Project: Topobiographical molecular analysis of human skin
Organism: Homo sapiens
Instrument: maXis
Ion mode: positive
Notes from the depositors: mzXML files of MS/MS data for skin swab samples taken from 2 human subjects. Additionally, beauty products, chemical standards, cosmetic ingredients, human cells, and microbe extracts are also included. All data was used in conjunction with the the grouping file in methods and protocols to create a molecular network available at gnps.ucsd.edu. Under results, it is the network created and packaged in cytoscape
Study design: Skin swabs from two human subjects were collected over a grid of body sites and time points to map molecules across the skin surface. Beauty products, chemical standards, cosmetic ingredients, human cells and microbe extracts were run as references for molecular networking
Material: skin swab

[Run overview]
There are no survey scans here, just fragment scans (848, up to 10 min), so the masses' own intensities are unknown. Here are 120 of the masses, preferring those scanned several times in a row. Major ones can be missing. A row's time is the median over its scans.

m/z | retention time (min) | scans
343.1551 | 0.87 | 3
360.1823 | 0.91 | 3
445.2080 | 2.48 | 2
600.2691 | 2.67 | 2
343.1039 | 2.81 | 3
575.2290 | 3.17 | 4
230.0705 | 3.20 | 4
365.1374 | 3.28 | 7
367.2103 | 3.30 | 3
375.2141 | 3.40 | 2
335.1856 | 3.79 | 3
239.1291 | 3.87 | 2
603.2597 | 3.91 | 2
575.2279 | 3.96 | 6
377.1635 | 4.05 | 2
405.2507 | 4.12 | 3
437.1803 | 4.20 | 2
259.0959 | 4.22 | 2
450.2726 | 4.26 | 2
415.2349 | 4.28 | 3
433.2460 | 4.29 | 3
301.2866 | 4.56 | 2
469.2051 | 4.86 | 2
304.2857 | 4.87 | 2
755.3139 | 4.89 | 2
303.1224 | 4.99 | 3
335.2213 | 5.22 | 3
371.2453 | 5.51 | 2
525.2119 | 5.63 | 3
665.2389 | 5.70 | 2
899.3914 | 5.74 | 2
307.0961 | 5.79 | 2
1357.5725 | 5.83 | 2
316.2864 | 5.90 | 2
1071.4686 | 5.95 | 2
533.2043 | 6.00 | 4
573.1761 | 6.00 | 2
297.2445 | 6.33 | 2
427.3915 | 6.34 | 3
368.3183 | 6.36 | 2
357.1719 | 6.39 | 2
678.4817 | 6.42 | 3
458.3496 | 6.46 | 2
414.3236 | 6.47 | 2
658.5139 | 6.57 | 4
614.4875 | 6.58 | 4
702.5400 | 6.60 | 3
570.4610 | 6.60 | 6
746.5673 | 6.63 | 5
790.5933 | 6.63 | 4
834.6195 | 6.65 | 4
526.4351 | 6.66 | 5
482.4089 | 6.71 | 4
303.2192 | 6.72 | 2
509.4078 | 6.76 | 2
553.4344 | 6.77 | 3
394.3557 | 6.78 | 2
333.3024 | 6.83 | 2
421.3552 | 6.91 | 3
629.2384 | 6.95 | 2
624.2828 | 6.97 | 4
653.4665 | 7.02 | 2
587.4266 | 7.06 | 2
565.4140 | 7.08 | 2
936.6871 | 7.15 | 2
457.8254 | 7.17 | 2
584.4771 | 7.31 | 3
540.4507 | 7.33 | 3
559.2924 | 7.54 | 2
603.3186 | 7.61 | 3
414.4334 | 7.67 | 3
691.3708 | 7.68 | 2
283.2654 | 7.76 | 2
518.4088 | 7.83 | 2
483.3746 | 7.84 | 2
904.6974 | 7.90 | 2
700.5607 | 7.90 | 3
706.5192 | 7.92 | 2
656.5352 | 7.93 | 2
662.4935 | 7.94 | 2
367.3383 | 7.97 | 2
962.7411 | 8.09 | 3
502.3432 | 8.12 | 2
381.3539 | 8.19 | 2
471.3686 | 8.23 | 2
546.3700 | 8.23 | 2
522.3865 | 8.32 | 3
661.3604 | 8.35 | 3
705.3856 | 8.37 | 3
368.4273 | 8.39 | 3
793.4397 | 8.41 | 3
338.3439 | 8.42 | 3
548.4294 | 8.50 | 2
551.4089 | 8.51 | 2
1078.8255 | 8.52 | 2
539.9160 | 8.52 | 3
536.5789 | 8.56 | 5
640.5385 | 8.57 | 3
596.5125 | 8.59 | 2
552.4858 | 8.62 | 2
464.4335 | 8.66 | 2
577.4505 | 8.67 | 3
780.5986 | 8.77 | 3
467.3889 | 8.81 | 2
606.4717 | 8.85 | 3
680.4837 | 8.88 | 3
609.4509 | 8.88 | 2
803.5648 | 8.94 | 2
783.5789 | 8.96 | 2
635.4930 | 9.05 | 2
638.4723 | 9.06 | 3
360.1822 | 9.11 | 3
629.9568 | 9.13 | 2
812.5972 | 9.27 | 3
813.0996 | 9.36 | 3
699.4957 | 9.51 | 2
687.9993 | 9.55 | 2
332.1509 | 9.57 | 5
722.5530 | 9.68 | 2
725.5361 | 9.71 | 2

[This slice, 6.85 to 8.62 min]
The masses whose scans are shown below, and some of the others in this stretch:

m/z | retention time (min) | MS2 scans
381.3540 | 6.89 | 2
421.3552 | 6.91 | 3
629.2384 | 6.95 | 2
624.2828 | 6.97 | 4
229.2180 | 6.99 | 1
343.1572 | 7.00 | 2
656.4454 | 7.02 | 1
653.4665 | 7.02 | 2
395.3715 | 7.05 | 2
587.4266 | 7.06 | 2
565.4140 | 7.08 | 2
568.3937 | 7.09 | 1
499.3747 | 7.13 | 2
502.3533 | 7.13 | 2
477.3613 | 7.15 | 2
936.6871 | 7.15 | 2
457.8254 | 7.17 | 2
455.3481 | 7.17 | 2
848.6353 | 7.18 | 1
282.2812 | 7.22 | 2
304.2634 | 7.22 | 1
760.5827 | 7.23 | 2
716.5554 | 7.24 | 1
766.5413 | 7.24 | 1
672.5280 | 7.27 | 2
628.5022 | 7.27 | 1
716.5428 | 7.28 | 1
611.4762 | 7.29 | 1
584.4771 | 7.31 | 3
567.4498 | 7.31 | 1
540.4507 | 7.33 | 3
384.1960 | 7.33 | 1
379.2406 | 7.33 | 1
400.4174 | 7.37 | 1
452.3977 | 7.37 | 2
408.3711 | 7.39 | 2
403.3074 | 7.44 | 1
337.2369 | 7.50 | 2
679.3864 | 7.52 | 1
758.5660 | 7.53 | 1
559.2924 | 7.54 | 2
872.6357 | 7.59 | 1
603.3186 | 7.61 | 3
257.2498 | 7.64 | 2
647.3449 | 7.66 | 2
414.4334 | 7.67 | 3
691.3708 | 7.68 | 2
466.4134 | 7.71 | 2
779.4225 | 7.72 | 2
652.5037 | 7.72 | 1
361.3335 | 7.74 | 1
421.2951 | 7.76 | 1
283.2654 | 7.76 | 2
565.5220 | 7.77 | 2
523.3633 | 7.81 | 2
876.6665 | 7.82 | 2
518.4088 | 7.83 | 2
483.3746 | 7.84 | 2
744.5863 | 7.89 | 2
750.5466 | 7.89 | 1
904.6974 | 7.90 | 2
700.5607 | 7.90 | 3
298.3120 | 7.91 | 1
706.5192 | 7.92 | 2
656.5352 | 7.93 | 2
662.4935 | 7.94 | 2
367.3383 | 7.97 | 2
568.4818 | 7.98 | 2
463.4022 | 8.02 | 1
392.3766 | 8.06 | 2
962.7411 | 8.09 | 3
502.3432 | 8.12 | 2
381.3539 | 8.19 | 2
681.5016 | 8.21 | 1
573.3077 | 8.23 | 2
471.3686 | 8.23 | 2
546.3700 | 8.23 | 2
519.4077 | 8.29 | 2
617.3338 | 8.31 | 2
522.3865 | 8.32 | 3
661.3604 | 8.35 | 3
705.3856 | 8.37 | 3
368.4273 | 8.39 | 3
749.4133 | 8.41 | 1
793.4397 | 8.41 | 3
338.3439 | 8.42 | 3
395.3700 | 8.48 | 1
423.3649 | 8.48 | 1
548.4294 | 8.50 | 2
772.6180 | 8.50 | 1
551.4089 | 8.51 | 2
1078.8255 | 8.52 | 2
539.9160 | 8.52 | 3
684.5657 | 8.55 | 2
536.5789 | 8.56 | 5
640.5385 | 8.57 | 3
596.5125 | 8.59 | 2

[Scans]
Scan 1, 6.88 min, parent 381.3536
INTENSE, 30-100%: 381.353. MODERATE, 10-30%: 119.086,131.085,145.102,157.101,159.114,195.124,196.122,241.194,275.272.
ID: Tentative composition C28H45+. This scan alone may not settle the call.

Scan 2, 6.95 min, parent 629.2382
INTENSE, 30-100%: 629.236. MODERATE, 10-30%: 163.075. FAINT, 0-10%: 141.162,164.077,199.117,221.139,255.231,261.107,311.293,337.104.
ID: Tentative composition C36H37O10+. Another ion of the same compound would help confirm this.

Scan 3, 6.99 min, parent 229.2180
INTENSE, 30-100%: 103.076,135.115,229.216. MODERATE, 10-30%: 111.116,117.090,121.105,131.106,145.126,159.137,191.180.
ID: Tentative composition C14H29O2+.

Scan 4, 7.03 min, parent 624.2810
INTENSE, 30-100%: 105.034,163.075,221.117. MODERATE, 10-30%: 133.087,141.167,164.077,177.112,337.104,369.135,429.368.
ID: Likely formula C34H38O10 ([M+NH4]+, ion C34H42NO10+). Likely class: Benzene and substituted derivatives. This scan alone may not settle the call.
Peak assignments:
- 105.034: C7H5O+
- 163.075: C10H11O2+
- 221.117: C13H17O3+
- 337.104: C20H17O5+

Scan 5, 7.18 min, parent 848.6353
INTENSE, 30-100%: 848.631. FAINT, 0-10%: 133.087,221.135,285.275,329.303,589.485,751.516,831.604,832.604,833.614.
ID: Composition C42H90NO15+; not identified further. Likely class: Organooxygen compounds. This scan alone may not settle the call.
Peak assignments:
- 221.135: C10H21O5+
- 285.275: C18H37O2+
- 329.303: C20H41O3+
- 831.604: C42H87O15+ (loss of NH3)
- 832.604: C41H86NO15+ (loss of CH4)
- 848.631: precursor

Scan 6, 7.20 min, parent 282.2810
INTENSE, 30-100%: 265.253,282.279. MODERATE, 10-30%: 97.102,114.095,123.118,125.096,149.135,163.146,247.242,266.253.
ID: Probably FA 18:1 amide, C18H35NO, as [M+H]+.
Peak assignments:
- 97.102: C7H13+
- 123.118: C9H15+
- 125.096: C8H13O+
- 247.242: C18H31+ (loss of H2O + NH3)
- 265.253: C18H33O+ (loss of NH3)
- 282.279: precursor

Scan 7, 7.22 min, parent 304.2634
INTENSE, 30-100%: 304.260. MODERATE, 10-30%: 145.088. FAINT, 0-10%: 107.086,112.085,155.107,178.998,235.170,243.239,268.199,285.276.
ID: Comes out with scan 6, and the two masses fit one molecule, C18H35NO, as [M+H]+ there and [M+Na]+ here. So this ion is probably C18H35NNaO+.

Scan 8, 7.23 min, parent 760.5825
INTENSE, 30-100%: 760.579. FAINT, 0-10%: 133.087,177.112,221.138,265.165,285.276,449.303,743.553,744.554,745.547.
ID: Tentative composition C38H82NO13+. This scan alone may not settle the call.
Possible structures for C38H78O13 [M+NH4]+ (probability):
- 33% CCCCCCCCCCCCCCOCCOCCOCCOCCOCCOCCOCCOCCOCCOCCOCCOCCO
- 67% something else
Peak assignments:
- 133.087: C6H13O3+
- 177.112: C8H17O4+
- 221.138: C10H21O5+
- 285.276: C18H37O2+
- 743.553: C38H79O13+ (loss of NH3)
- 760.579: precursor

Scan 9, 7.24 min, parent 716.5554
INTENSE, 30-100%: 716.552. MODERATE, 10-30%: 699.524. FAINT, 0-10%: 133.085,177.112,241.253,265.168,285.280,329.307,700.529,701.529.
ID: Tentative composition C36H78NO12+. This scan alone may not settle the call.
Possible structures for C36H74O12 [M+NH4]+ (probability):
- 24% CCCCCCCCCCCCCCOCCOCCOCCOCCOCCOCCOCCOCCOCCOCCOCCO
- 76% something else
Peak assignments:
- 133.085: C6H13O3+
- 177.112: C8H17O4+
- 241.253: C16H33O+
- 285.280: C18H37O2+
- 699.524: C36H75O12+ (loss of NH3)
- 716.552: precursor

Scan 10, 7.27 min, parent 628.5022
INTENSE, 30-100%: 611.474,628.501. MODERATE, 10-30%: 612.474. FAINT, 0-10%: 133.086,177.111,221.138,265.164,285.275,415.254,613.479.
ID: [M+NH4]+ of C32H66O10; a weak lead is CCCCCCCCCCCCCCOCCOCCOCCOCCOCCOCCOCCOCCOCCO or something close to it. Likely class: Organooxygen compounds.
Peak assignments:
- 133.086: C6H13O3+
- 177.111: C8H17O4+
- 221.138: C10H21O5+
- 265.164: C12H25O6+
- 285.275: C18H37O2+
- 415.254: C18H39O10+
- 611.474: C32H67O10+ (loss of NH3)
- 628.501: precursor

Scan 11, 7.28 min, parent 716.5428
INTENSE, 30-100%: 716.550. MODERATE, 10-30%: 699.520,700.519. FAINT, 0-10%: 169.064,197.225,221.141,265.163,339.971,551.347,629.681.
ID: Tentative composition C36H78NO12+. This scan alone may not settle the call.

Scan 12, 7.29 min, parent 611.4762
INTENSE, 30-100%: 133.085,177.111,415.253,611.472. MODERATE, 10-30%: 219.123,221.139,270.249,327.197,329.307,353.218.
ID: Appears at about the same time as scan 10, and together they fit one molecule, C32H66O10, as [M+NH4]+ there and [M+H]+ here. The ion is then C32H67O10+.
Possible structures for C32H66O10 [M+H]+ (probability):
- 38% CCCCCCCCCCCCCCOCCOCCOCCOCCOCCOCCOCCOCCOCCO
- 4% CC(C)(C)OCCCCCCCCCCCCOCCOCCOCCOCCOCCOCCOCCOCCO
- 3% CCCCCCCCCCCCOCCCCOCCOCCOCCOCCOCCOCCOCCOCCO
- 3% CCCCCCCCCCCCOCCC(C)OCCOCCOCCOCCOCCOCCOCCOCCO
- 52% something else
Peak assignments:
- 133.085: C6H13O3+
- 177.111: C8H17O4+
- 219.123: C10H19O5+
- 221.139: C10H21O5+
- 329.307: C20H41O3+
- 353.218: C16H33O8+
- 415.253: C18H39O10+
- 611.472: precursor

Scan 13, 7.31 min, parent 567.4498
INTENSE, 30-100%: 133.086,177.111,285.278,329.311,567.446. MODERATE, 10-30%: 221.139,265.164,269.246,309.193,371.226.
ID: Tentative composition C30H63O9+.
Possible structures for C30H62O9 [M+H]+ (probability):
- 42% CCCCCCCCCCCCCCOCCOCCOCCOCCOCCOCCOCCOCCO
- 58% something else
Peak assignments:
- 133.086: C6H13O3+
- 177.111: C8H17O4+
- 221.139: C10H21O5+
- 265.164: C12H25O6+
- 269.246: C17H33O2+
- 285.278: C18H37O2+
- 371.226: C16H35O9+
- 567.446: precursor

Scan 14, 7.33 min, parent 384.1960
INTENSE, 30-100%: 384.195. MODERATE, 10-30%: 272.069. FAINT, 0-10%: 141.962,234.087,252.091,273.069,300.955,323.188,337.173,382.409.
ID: Tentative composition C24H27NNaO2+. Another ion of the same compound would help confirm this.

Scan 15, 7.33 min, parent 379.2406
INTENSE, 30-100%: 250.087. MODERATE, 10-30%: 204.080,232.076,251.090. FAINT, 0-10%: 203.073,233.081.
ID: [M+NH4]+ of C24H27NO2, probably Octocrylene, CCCCC(CC)COC(=O)C(C#N)=C(c1ccccc1)c1ccccc1. Likely class: Benzene and substituted derivatives.
Possible structures for C24H27NO2 [M+NH4]+ (probability):
- 78% Octocrylene, CCCCC(CC)COC(=O)C(C#N)=C(c1ccccc1)c1ccccc1
- 4% octan-2-yl 2-cyano-3,3-diphenylprop-2-enoate, CCCCCCC(C)OC(=O)C(C#N)=C(c1ccccc1)c1ccccc1
- 18% something else
Peak assignments:
- 204.080: C15H10N+ (*C(C#N)=C(c1ccccc1)c1ccccc1)
- 250.087: C16H12NO2+ (*OC(=O)C(C#N)=C(c1ccccc1)c1ccccc1)

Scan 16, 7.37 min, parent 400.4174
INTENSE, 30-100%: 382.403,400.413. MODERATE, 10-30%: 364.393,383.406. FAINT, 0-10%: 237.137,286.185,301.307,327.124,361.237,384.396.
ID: Tentative composition C25H54NO2+. This scan alone may not settle the call.
Peak assignments:
- 301.307: C19H41O2+ (loss of C6H13N)
- 364.393: C25H50N+ (loss of 2 H2O)
- 382.403: C25H52NO+ (loss of H2O)
- 400.413: precursor

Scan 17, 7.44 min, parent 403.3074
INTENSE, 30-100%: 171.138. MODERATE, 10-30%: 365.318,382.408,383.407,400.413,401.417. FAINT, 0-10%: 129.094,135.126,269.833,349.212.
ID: [M+H]+ of C22H42O6; a weak lead is Triethylene glycol bis(2-ethylhexanoate), CCCCC(CC)C(=O)OCCOCCOCCOC(=O)C(CC)CCCC or something close to it. This scan alone may not settle the call.
Possible structures for C22H42O6 [M+H]+ (probability):
- 40% Triethylene glycol bis(2-ethylhexanoate), CCCCC(CC)C(=O)OCCOCCOCCOC(=O)C(CC)CCCC
- 4% CCCCC(CC)C(=O)OC(C)OCCOC(C)OC(=O)C(CC)CCCC
- 56% something else
Peak assignments:
- 171.138: C10H19O2+

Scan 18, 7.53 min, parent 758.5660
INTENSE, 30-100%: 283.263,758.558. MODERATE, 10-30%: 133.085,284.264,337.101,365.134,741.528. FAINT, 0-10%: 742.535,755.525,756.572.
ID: [M+NH4]+ of C38H76O13; a weak lead is CCCCCCCCCCCCCCCC(=O)OCCOCCOCCOCCOCCOCCOCCOCCOCCOCCOCCO or something close to it. This scan alone may not settle the call.
Peak assignments:
- 133.085: C6H13O3+
- 283.263: C18H35O2+
- 741.528: C38H77O13+ (loss of NH3)
- 742.535: C37H76NO13+ (loss of CH4)
- 758.558: precursor

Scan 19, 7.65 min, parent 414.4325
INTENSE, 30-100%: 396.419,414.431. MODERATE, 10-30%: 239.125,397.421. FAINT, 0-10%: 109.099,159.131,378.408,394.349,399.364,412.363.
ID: Tentative composition C26H56NO2+.
Peak assignments:
- 109.099: C8H13+
- 378.408: C26H52N+ (loss of 2 H2O)
- 396.419: C26H54NO+ (loss of H2O)
- 414.431: precursor

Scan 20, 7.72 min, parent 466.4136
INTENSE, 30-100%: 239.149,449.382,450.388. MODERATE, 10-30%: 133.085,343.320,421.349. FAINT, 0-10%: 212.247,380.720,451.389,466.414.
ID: Likely formula C25H52O6 ([M+NH4]+, ion C25H56NO6+). This scan alone may not settle the call.
Possible structures for C25H52O6 [M+NH4]+ (probability):
- 33% CCCCCCCCCCCCCCCOCCOCCOCCOCCOCCO
- 5% CC(C)CCCC(C)CCCC(C)CCOCCOCCOCCOCCOCCO
- 62% something else
Peak assignments:
- 239.149: C10H23O6+
- 421.349: C23H49O6+ (loss of C2H7N)
- 449.382: C25H53O6+ (loss of NH3)

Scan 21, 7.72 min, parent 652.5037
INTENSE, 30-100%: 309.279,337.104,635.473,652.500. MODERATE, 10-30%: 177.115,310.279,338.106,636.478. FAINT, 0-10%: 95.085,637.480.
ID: Likely formula C34H66O10 ([M+NH4]+, ion C34H70NO10+). Likely class: Fatty Acyls. This scan alone may not settle the call.
Possible structures for C34H66O10 [M+NH4]+ (probability):
- 47% CCCCCCCCC=CCCCCCCCC(=O)OCCOCCOCCOCCOCCOCCOCCOCCO
- 53% something else
Peak assignments:
- 95.085: C7H11+
- 309.279: C20H37O2+
- 635.473: C34H67O10+ (loss of NH3)
- 652.500: precursor

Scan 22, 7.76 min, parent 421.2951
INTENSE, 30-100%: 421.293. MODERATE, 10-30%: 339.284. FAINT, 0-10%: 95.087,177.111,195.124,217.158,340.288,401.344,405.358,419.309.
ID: Tentative composition C23H42NaO5+. Another ion of the same compound would help confirm this.

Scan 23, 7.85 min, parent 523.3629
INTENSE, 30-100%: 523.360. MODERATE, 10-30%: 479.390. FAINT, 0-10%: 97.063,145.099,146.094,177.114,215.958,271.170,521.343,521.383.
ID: Tentative composition C28H52NaO7+. Another ion of the same compound would help confirm this.

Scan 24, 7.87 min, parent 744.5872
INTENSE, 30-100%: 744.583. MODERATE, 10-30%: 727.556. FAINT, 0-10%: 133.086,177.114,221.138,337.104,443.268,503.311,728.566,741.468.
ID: Tentative composition C38H82NO12+. This scan alone may not settle the call.

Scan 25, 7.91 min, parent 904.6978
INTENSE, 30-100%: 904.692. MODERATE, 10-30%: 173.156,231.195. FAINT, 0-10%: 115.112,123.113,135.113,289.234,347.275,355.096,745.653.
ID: Tentative composition C46H98NO15+. Another ion of the same compound would help confirm this.
Peak assignments:
- 115.112: C7H15O+
- 231.195: C13H27O3+
- 289.234: C16H33O4+
- 745.653: C44H89O8+
- 904.692: precursor

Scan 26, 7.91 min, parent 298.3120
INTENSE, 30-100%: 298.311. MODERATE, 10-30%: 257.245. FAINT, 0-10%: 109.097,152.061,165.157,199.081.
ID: Tentative composition C19H40NO+. May be an in-source fragment.

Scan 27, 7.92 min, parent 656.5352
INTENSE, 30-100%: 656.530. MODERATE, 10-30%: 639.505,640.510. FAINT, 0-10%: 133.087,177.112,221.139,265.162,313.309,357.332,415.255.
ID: Likely formula C34H70O10 ([M+NH4]+, ion C34H74NO10+). Likely class: Organooxygen compounds.
Possible structures for C34H70O10 [M+NH4]+ (probability):
- 51% CCCCCCCCCCCCCCCCOCCOCCOCCOCCOCCOCCOCCOCCOCCO
- 49% something else
Peak assignments:
- 265.162: C12H25O6+
- 313.309: C20H41O2+
- 357.332: C22H45O3+
- 415.255: C18H39O10+
- 639.505: C34H71O10+ (loss of NH3)
- 656.530: precursor

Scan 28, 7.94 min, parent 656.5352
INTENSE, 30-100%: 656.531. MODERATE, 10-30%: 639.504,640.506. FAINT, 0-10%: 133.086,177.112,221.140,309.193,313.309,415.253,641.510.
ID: Likely formula C34H70O10 ([M+NH4]+, ion C34H74NO10+). Likely class: Organooxygen compounds.
Possible structures for C34H70O10 [M+NH4]+ (probability):
- 51% CCCCCCCCCCCCCCCCOCCOCCOCCOCCOCCOCCOCCOCCOCCO
- 49% something else
Peak assignments:
- 313.309: C20H41O2+
- 415.253: C18H39O10+
- 639.504: C34H71O10+ (loss of NH3)
- 656.531: precursor

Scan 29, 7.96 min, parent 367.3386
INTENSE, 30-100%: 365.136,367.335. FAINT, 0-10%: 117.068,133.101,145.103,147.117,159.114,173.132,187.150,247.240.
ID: Tentative composition C27H43+. This scan alone may not settle the call. Some main peaks are unassigned, so the spectrum may be mixed.

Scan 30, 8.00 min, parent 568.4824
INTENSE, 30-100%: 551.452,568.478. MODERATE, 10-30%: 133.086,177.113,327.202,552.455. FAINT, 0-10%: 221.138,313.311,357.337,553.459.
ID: [M+NH4]+ of C30H62O8; a weak lead is CCCCCCCCCCCCCCCCOCCOCCOCCOCCOCCOCCOCCO or something close to it. Likely class: Organooxygen compounds.
Peak assignments:
- 327.202: C14H31O8+
- 551.452: C30H63O8+ (loss of NH3)
- 568.478: precursor

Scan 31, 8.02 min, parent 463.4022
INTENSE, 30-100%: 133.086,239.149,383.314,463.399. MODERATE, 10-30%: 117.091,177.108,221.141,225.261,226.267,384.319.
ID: Likely formula C26H54O6 ([M+H]+, ion C26H55O6+).
Possible structures for C26H54O6 [M+H]+ (probability):
- 38% 2-[2-[2-[2-(2-hexadecoxyethoxy)ethoxy]ethoxy]ethoxy]ethanol, CCCCCCCCCCCCCCCCOCCOCCOCCOCCOCCO
- 5% CCCCCCCCCCCCCC(CC)OCCOCCOCCOCCOCCO
- 5% CCCCCCCCOCCOCCOCCOCCOCCOCCCCCCCC
- 4% CCCCCCCCCCOCCOCCOCCOCCOCCOCCCCCC
- 4% CCCCCCCCC(CCCCCC)COCCOCCOCCOCCOCCO
- 44% something else
Peak assignments:
- 117.091: C6H13O2+
- 239.149: C10H23O6+
- 383.314: C23H43O4+
- 463.399: precursor

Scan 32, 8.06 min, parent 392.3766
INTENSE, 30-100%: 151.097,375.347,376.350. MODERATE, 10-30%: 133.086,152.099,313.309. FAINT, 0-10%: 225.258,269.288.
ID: Tentative composition C22H50NO4+. This scan alone may not settle the call.
Possible structures for C22H46O4 [M+NH4]+ (probability):
- 24% 2-[2-(2-hexadecoxyethoxy)ethoxy]ethanol, CCCCCCCCCCCCCCCCOCCOCCOCCO
- 76% something else
Peak assignments:
- 151.097: C6H15O4+
- 313.309: C20H41O2+
- 375.347: C22H47O4+ (loss of NH3)

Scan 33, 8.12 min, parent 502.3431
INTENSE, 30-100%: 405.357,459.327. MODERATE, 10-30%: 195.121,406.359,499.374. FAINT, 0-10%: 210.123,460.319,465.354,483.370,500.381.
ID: [M+NH4]+ of C23H48O8S; a weak lead is CCCCCCCCCCCCCCCOCCOCCOCCOCCOS(=O)(=O)O or something close to it. This scan alone may not settle the call.
Peak assignments:
- 405.357: C23H49O5+ (loss of H3NO3S)

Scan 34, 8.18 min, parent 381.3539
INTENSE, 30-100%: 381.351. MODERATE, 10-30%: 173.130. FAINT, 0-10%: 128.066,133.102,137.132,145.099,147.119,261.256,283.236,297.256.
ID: Tentative composition C28H45+. This scan alone may not settle the call.
Possible structures for C28H44 [M+H]+ (probability):
- 10% C=C(CCC(C)C1CCC2C3CC=C4C=CCCC4(C)C3CCC12C)C(C)C
- 4% CC(C)C(C)CCC(C)C1CCC2C3C=CC4=CC=CCC4(C)C3CCC12C
- 3% CC(C)CCCC(C)C1CCC2C3=CC=C4C=CCCC4(C)C3(C)CCC21C
- 83% something else
Peak assignments:
- 133.102: C10H13+
- 137.132: C10H17+
- 145.099: C11H13+
- 173.130: C13H17+
- 261.256: C19H33+
- 297.256: C22H33+ (loss of C6H12)
- 381.351: precursor

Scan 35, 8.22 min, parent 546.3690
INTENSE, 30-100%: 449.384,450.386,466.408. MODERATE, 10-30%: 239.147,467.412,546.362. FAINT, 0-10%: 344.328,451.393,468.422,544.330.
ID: [M+NH4]+ of C25H52O9S; a weak lead is CCCCCCCCCCCCCCCOCCOCCOCCOCCOCCOS(=O)(=O)O or something close to it.
Peak assignments:
- 449.384: C25H53O6+ (loss of H3NO3S)
- 546.362: precursor

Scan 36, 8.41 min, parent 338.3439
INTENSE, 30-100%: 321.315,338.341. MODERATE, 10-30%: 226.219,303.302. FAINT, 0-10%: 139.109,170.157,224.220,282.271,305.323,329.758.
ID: Tentatively the lipid FA 22:1 amide (C22H43NO, [M+H]+).

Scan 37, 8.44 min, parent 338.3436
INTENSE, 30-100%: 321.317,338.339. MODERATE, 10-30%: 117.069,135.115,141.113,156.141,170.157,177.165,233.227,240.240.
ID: Tentative composition C22H44NO+.

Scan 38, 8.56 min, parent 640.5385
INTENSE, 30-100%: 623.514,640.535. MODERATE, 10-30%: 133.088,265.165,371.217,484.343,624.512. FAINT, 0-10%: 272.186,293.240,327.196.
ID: Tentative composition C34H74NO9+. This scan alone may not settle the call.

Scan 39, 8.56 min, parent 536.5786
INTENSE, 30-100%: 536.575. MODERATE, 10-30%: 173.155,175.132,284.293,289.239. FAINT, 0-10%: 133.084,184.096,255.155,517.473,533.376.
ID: Tentative composition C36H74NO+. The call may need more than this one scan.

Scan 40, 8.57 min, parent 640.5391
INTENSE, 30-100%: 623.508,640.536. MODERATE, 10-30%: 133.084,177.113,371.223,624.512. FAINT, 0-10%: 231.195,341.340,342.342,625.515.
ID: [M+NH4]+ of C34H70O9; a weak lead is CCCCCCCCCCCCCCCCCCOCCOCCOCCOCCOCCOCCOCCOCCO or something close to it. This scan alone may not settle the call.
Peak assignments:
- 231.195: C13H27O3+
- 341.340: C22H45O2+
- 371.223: C16H35O9+
- 623.508: C34H71O9+ (loss of NH3)

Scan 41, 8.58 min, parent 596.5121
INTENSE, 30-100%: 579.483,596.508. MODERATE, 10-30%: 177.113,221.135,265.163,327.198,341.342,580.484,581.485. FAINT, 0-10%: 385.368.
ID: Likely formula C32H66O8 ([M+NH4]+, ion C32H70NO8+). Likely class: Organooxygen compounds. This scan alone may not settle the call.
Possible structures for C32H66O8 [M+NH4]+ (probability):
- 42% CCCCCCCCCCCCCCCCCCOCCOCCOCCOCCOCCOCCOCCO
- 58% something else
Peak assignments:
- 221.135: C10H21O5+
- 265.163: C12H25O6+
- 327.198: C14H31O8+
- 579.483: C32H67O8+ (loss of NH3)
- 596.508: precursor

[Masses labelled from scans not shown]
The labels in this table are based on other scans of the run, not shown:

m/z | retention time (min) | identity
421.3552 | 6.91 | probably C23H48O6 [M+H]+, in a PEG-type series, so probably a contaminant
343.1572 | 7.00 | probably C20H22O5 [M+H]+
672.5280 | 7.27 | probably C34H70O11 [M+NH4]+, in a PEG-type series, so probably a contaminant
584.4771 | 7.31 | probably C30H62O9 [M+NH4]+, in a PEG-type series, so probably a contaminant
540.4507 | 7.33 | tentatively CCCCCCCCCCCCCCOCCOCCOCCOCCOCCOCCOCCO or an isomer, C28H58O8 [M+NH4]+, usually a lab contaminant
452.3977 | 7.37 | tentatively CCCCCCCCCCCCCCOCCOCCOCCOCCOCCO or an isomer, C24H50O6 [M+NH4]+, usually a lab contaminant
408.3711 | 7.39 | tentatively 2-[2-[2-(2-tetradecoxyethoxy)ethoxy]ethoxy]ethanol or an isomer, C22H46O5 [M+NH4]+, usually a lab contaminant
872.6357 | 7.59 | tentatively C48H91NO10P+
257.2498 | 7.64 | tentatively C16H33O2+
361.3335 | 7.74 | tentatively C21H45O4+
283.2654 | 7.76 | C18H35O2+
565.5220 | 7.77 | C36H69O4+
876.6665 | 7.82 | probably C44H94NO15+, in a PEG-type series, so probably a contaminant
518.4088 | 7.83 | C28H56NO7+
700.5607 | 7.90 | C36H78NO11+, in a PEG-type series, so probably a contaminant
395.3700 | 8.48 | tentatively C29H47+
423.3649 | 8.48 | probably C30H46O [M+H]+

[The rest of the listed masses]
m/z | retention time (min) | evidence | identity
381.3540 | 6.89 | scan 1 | tentatively C28H45+
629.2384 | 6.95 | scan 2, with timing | tentatively C36H37O10+, though it may just be [M+Na]+ of the molecule that gives 624.2828 (C34H38O10)
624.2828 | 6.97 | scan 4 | probably C34H38O10 [M+NH4]+
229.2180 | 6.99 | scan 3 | tentatively C14H29O2+
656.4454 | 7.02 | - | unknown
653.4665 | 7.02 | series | likely an ethoxylated polymer, one of a series 44.026 Da apart in neutral mass
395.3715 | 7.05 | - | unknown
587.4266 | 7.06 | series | likely an ethoxylated polymer, one of a series 44.026 Da apart in neutral mass
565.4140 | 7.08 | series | likely an ethoxylated polymer, one of a series 44.026 Da apart in neutral mass
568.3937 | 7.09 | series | likely an ethoxylated polymer, one of a series 44.026 Da apart in neutral mass
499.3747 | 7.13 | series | likely an ethoxylated polymer, one of a series 44.026 Da apart in neutral mass
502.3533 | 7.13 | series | likely an ethoxylated polymer, one of a series 44.026 Da apart in neutral mass
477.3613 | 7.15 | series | likely an ethoxylated polymer, one of a series 44.026 Da apart in neutral mass
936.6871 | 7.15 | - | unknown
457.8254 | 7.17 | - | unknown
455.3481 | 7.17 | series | likely an ethoxylated polymer, one of a series 44.026 Da apart in neutral mass
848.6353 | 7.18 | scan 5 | probably C42H90NO15+, in a PEG-type series, so probably a contaminant
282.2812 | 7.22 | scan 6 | likely FA 18:1 amide, C18H35NO [M+H]+, usually a lab contaminant
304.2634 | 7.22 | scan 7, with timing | probably [M+Na]+ of the molecule that gives 282.2812 (likely FA 18:1 amide), usually a lab contaminant
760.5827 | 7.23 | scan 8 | tentatively C38H82NO13+, in a PEG-type series, so probably a contaminant
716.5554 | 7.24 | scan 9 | tentatively C36H78NO12+, in a PEG-type series, so probably a contaminant
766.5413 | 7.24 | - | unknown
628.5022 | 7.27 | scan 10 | tentatively CCCCCCCCCCCCCCOCCOCCOCCOCCOCCOCCOCCOCCOCCO or an isomer, C32H66O10 [M+NH4]+, usually a lab contaminant
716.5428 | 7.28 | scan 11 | tentatively C36H78NO12+
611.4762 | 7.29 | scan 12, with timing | probably [M+H]+ of the molecule that gives 628.5022 (tentatively CCCCCCCCCCCCCCOCCOCCOCCOCCOCCOCCOCCOCCOCCO or an isomer), usually a lab contaminant
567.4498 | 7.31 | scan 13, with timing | probably [M+H]+ of the molecule that gives 584.4771 (C30H62O9), in a PEG-type series, so probably a contaminant
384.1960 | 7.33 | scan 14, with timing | probably [M+Na]+ of the molecule that gives 379.2406 (likely Octocrylene), usually a lab contaminant
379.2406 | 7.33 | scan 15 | likely Octocrylene, C24H27NO2 [M+NH4]+, usually a lab contaminant
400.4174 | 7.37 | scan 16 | tentatively C25H54NO2+
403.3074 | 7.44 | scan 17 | tentatively Triethylene glycol bis(2-ethylhexanoate) or an isomer, C22H42O6 [M+H]+, usually a lab contaminant
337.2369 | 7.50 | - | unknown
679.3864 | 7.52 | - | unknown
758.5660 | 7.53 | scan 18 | tentatively CCCCCCCCCCCCCCCC(=O)OCCOCCOCCOCCOCCOCCOCCOCCOCCOCCOCCO or an isomer, C38H76O13 [M+NH4]+, usually a lab contaminant
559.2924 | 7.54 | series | likely an ethoxylated polymer, one of a series 44.026 Da apart in neutral mass
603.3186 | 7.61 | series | likely an ethoxylated polymer, one of a series 44.026 Da apart in neutral mass
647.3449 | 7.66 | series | likely an ethoxylated polymer, one of a series 44.026 Da apart in neutral mass
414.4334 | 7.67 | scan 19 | tentatively C26H56NO2+
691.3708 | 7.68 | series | likely an ethoxylated polymer, one of a series 44.026 Da apart in neutral mass
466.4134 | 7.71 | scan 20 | probably C25H52O6 [M+NH4]+
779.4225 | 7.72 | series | likely an ethoxylated polymer, one of a series 44.026 Da apart in neutral mass
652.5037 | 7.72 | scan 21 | probably C34H66O10 [M+NH4]+
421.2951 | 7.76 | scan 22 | tentatively C23H42NaO5+
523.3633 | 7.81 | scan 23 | tentatively C28H52NaO7+
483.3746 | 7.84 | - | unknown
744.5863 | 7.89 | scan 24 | tentatively C38H82NO12+, in a PEG-type series, so probably a contaminant
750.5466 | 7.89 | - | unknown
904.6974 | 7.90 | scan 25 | tentatively C46H98NO15+
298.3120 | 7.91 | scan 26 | tentatively C19H40NO+
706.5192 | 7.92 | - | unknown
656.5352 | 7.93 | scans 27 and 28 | probably C34H70O10 [M+NH4]+, in a PEG-type series, so probably a contaminant
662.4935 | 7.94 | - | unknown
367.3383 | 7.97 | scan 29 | tentatively C27H43+ (the spectrum may be mixed)
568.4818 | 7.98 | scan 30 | tentatively CCCCCCCCCCCCCCCCOCCOCCOCCOCCOCCOCCOCCO or an isomer, C30H62O8 [M+NH4]+, usually a lab contaminant
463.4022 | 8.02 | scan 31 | probably C26H54O6 [M+H]+
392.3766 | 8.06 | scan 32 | tentatively C22H50NO4+, in a PEG-type series, so probably a contaminant
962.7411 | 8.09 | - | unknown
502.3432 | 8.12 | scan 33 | tentatively CCCCCCCCCCCCCCCOCCOCCOCCOCCOS(=O)(=O)O or an isomer, C23H48O8S [M+NH4]+, usually a lab contaminant
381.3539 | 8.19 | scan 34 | tentatively C28H45+
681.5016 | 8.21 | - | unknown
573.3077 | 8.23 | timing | probably [M+2Na-H]+ of the molecule that gives 546.3700 (tentatively CCCCCCCCCCCCCCCOCCOCCOCCOCCOCCOS(=O)(=O)O or an isomer), usually a lab contaminant
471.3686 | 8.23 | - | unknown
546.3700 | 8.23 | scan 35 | tentatively CCCCCCCCCCCCCCCOCCOCCOCCOCCOCCOS(=O)(=O)O or an isomer, C25H52O9S [M+NH4]+, usually a lab contaminant
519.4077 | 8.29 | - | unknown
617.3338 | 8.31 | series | likely an ethoxylated polymer, one of a series 44.026 Da apart in neutral mass
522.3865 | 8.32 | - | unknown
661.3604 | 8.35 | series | likely an ethoxylated polymer, one of a series 44.026 Da apart in neutral mass
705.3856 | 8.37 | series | likely an ethoxylated polymer, one of a series 44.026 Da apart in neutral mass
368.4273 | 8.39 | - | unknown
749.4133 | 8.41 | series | likely an ethoxylated polymer, one of a series 44.026 Da apart in neutral mass
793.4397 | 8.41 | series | likely an ethoxylated polymer, one of a series 44.026 Da apart in neutral mass
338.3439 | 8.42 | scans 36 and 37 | tentatively FA 22:1 amide, C22H43NO [M+H]+, usually a lab contaminant
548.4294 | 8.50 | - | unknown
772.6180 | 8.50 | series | likely an ethoxylated polymer, one of a series 44.026 Da apart in neutral mass
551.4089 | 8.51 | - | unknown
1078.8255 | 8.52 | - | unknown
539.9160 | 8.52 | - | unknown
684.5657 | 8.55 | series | likely an ethoxylated polymer, one of a series 44.026 Da apart in neutral mass
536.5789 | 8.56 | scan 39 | tentatively C36H74NO+
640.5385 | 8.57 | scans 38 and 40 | tentatively CCCCCCCCCCCCCCCCCCOCCOCCOCCOCCOCCOCCOCCOCCO or an isomer, C34H70O9 [M+NH4]+, usually a lab contaminant
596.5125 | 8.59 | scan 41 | probably C32H66O8 [M+NH4]+, in a PEG-type series, so probably a contaminant

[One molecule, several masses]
- At 7.22 min, 2 masses probably come from one molecule, likely FA 18:1 amide (C18H35NO), usually a lab contaminant: 282.2812 [M+H]+ and 304.2634 [M+Na]+.
- At 7.27 min, 2 masses probably come from one molecule, tentatively CCCCCCCCCCCCCCOCCOCCOCCOCCOCCOCCOCCOCCOCCO or an isomer (C32H66O10), usually a lab contaminant: 628.5022 [M+NH4]+ and 611.4762 [M+H]+.
- At 7.31 min, 2 masses probably come from one molecule, C30H62O9, in a PEG-type series, so probably a contaminant: 584.4771 [M+NH4]+ and 567.4498 [M+H]+.
- At 7.33 min, 2 masses probably come from one molecule, likely Octocrylene (C24H27NO2), usually a lab contaminant: 379.2406 [M+NH4]+ and 384.1960 [M+Na]+.
- At 8.23 min, 2 masses probably come from one molecule, tentatively CCCCCCCCCCCCCCCOCCOCCOCCOCCOCCOS(=O)(=O)O or an isomer (C25H52O9S), usually a lab contaminant: 546.3700 [M+NH4]+ and 573.3077 [M+2Na-H]+.